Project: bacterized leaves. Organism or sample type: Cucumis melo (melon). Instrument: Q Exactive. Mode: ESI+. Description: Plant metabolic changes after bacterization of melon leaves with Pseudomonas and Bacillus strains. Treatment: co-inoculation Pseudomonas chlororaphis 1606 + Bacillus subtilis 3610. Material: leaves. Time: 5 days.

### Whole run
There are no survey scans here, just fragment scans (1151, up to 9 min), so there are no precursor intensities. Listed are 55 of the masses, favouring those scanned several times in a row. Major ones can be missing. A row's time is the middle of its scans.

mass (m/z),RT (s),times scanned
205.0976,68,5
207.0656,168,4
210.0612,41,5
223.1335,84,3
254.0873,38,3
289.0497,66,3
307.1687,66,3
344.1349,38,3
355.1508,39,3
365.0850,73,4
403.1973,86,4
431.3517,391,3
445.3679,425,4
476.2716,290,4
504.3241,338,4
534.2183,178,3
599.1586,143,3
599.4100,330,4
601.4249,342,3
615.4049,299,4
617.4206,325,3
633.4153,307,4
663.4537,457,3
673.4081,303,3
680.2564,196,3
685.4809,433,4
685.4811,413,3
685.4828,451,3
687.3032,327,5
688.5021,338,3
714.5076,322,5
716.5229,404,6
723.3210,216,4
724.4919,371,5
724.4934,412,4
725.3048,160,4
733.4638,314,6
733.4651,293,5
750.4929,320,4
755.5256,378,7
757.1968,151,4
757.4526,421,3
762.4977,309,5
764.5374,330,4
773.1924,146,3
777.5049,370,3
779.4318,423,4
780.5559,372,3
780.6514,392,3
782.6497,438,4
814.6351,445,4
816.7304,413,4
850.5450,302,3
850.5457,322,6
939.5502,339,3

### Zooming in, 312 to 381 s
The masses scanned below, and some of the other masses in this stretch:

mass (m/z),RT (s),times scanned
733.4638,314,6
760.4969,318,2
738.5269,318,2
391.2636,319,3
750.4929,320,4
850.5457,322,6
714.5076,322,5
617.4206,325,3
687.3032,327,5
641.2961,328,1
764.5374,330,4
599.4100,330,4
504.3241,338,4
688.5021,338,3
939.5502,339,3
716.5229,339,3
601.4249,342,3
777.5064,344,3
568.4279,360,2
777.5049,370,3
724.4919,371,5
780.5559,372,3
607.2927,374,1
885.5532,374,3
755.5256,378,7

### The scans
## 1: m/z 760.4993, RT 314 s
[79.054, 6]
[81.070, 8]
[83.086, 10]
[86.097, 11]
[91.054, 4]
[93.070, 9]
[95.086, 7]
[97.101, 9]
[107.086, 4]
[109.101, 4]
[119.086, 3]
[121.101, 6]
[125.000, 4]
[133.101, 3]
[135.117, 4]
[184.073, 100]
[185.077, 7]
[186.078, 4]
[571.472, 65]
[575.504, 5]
Fragments with one fitting formula: 121.101 C9H13+, 97.101 C7H13+, 95.086 C7H11+, 93.070 C7H9+, 86.097 C5H12N+, 83.086 C6H11+, 81.070 C6H9+, 79.054 C6H7+.

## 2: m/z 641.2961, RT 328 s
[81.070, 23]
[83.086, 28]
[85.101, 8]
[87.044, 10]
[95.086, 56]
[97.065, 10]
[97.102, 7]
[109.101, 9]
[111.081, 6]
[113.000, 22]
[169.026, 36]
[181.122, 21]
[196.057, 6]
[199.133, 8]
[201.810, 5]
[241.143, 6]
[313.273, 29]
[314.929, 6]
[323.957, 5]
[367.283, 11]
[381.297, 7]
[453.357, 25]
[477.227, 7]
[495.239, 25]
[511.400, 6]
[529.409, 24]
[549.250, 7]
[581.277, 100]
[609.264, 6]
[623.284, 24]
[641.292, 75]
Tentative formulas, best first: C30H50NaO11S+, score 0.39; C33H46NaO11+, score 0.32. Neutral losses: H2O to 623.284, C6H10O4 to 495.239. Fragments with one fitting formula: 111.081 C7H11O+, 109.101 C8H13+, 97.102 C7H13+, 97.065 C6H9O+, 95.086 C7H11+, 87.044 C4H7O2+, 85.101 C6H13+, 83.086 C6H11+, 81.070 C6H9+.

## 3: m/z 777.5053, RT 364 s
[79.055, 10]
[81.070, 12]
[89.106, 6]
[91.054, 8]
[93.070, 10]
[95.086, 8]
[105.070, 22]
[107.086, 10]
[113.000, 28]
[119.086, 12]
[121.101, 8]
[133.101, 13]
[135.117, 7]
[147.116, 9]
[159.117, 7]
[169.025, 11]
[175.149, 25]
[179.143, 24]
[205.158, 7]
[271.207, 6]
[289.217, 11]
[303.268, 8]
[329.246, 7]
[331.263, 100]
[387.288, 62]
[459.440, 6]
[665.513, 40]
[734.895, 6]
Fragments with one fitting formula: 169.025 C6H5N2O4+, 159.117 C12H15+, 135.117 C10H15+, 133.101 C10H13+, 121.101 C9H13+, 119.086 C9H11+, 107.086 C8H11+, 105.070 C8H9+, 95.086 C7H11+, 93.070 C7H9+, 91.054 C7H7+, 81.070 C6H9+, 79.055 C6H7+.

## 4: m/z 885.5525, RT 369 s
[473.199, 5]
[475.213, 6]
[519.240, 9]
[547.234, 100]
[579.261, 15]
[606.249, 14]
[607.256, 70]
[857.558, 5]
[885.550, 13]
[M+H]+ of C55H72N4O6; a weak lead is Pheophytin-b, C=Cc1c(C)c2cc3nc(c4c5[nH]c(cc6nc(cc1[nH]2)C(C=O)=C6CC)c(C)c5C(=O)C4C(=O)OC)C(CCC(=O)OCC=C(C)CCCC(C)CCCC(C)CCCC(C)C)C3C or something close to it. Confidence 0.67.
Assigned peaks:
  885.550 C55H73N4O6+ precursor
  857.558 C54H73N4O5+ (loss of CO)
  607.256 C35H35N4O6+
  606.249 C35H34N4O6+•
  579.261 C34H35N4O5+
  547.234 C33H31N4O4+
  519.240 C32H31N4O3+
  473.199 C30H25N4O2+

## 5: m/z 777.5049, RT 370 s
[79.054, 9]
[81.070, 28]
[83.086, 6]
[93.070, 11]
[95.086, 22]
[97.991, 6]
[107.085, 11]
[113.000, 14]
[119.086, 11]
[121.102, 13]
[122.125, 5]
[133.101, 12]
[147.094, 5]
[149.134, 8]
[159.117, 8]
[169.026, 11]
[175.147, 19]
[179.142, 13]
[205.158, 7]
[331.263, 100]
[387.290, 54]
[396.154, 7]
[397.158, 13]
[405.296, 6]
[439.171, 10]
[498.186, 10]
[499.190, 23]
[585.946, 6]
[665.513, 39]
Fragments with one fitting formula: 159.117 C12H15+, 133.101 C10H13+, 121.102 C9H13+, 119.086 C9H11+, 107.085 C8H11+, 95.086 C7H11+, 93.070 C7H9+, 83.086 C6H11+, 81.070 C6H9+, 79.054 C6H7+.

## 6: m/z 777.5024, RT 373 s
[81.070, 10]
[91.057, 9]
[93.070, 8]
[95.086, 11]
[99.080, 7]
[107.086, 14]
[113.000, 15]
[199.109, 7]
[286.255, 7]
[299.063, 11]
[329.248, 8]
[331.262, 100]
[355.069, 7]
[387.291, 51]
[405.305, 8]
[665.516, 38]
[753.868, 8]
Fragments with one fitting formula: 107.086 C8H11+, 99.080 C6H11O+, 95.086 C7H11+, 93.070 C7H9+, 81.070 C6H9+.

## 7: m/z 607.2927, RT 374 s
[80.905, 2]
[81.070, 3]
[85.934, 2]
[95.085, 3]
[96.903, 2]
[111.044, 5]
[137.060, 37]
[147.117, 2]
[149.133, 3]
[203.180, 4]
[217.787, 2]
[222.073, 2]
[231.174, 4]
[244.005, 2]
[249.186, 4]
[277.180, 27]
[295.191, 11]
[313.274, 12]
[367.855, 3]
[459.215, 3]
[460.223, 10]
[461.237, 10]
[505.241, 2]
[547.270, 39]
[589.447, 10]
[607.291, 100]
Best ion formula, uncertain: C36H39N4O5+. Confidence 0.50.
Ranked candidates for C36H38N4O5 [M+H]+:
  C=CC1=C(C)c2cc3nc(c4c5[nH]c(cc6[nH]c(cc1n2)c(C)c6CC)c(C)c5C(=O)OC(=O)C4)C(CCCOC(C)=O)C3C: 0.11
  CCC1=C(C)C2=NC1=CC1=NC3=C(CC(=O)C3=C1C)C1=NC(=CC3=NC(=C2)C(C(C)OC(C)=O)=C3C)C(C)C1CCC(=O)OC (in silico): 0.05
  C=Cc1c(C)c2cc3nc(c4c5[nH]c(cc6nc(cc1[nH]2)C(C)=C6CC)c(C)c5=C(O)C4C(=O)OC)C(CCC(=O)OC)C=3C: 0.05
  none of these: 0.79
Assigned peaks:
  607.291 C36H39N4O5+ precursor
  547.270 C34H35N4O3+ (loss of C2H4O2)
  505.241 C35H29N4+
  461.237 C32H31NO2+•
  460.223 C27H30N3O4+
  277.180 C17H25O3+
  249.186 C16H25O2+
  231.174 C16H23O+
  203.180 C15H23+
  149.133 C11H17+
  147.117 C11H15+
  137.060 C8H9O2+
  111.044 C6H7O2+
  95.085 C7H11+
  81.070 C6H9+

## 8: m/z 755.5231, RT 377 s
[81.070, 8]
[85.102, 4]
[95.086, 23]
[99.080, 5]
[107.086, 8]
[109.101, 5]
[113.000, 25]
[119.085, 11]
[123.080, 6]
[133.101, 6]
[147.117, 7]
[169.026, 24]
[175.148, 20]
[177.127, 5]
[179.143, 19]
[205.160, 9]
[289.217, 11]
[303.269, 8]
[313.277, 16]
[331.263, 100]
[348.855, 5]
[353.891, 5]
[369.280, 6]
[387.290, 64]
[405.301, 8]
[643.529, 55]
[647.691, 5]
Fragments with one fitting formula: 147.117 C11H15+, 133.101 C10H13+, 119.085 C9H11+, 109.101 C8H13+, 107.086 C8H11+, 95.086 C7H11+, 81.070 C6H9+.

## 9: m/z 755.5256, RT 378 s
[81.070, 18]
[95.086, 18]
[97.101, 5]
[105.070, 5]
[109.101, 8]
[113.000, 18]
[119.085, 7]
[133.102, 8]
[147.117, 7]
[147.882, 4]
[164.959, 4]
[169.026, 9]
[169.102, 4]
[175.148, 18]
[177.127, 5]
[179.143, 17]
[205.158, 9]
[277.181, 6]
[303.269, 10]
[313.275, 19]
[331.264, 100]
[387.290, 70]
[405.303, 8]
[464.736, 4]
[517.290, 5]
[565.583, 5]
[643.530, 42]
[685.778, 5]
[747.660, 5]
Tentative formulas, best first: C41H77N2O6P2+, score 0.19. Fragments with one fitting formula: 147.117 C11H15+, 133.102 C10H13+, 119.085 C9H11+, 109.101 C8H13+, 105.070 C8H9+, 95.086 C7H11+, 81.070 C6H9+.

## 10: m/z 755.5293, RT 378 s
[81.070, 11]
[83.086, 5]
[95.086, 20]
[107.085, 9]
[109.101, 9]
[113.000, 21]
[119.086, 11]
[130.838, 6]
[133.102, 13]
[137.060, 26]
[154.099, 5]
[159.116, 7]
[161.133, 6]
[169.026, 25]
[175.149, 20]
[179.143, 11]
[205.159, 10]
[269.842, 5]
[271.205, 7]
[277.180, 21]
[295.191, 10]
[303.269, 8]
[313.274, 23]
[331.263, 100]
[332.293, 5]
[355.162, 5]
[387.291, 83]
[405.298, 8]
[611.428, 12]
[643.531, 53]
Fragments with one fitting formula: 161.133 C12H17+, 159.116 C12H15+, 133.102 C10H13+, 119.086 C9H11+, 109.101 C8H13+, 95.086 C7H11+, 81.070 C6H9+.

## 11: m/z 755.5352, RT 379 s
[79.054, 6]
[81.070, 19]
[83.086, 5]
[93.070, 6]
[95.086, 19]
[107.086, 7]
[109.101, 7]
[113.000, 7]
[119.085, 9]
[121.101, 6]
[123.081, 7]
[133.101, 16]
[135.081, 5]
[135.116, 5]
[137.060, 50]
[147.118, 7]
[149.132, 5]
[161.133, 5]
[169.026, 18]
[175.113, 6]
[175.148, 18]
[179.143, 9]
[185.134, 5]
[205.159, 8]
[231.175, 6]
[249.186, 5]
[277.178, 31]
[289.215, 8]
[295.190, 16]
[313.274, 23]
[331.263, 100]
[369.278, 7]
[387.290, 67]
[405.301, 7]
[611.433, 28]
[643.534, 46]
Fragments with one fitting formula: 161.133 C12H17+, 147.118 C11H15+, 135.081 C9H11O+, 133.101 C10H13+, 123.081 C8H11O+, 121.101 C9H13+, 119.085 C9H11+, 109.101 C8H13+, 107.086 C8H11+, 95.086 C7H11+, 93.070 C7H9+, 83.086 C6H11+, 81.070 C6H9+, 79.054 C6H7+.

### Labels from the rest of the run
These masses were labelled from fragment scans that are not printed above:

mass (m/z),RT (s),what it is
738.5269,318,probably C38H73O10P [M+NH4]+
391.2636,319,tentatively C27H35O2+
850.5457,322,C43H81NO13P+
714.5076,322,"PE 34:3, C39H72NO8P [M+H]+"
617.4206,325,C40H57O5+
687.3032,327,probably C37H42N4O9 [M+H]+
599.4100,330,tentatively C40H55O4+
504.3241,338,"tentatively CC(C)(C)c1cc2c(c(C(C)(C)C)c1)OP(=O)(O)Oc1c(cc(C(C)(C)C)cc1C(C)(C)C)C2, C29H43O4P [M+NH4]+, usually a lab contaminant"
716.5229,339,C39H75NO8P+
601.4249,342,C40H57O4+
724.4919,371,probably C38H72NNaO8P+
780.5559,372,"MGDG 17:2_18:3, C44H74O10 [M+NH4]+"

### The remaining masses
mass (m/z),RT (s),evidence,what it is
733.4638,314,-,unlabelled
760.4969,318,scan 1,unlabelled
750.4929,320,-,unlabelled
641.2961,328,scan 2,unlabelled
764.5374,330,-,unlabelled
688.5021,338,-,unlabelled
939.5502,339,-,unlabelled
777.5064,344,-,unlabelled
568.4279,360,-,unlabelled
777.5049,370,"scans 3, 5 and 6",unlabelled
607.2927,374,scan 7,tentatively C36H39N4O5+
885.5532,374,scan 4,"tentatively Pheophytin-b or an isomer, C55H72N4O6 [M+H]+"
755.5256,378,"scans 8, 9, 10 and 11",unlabelled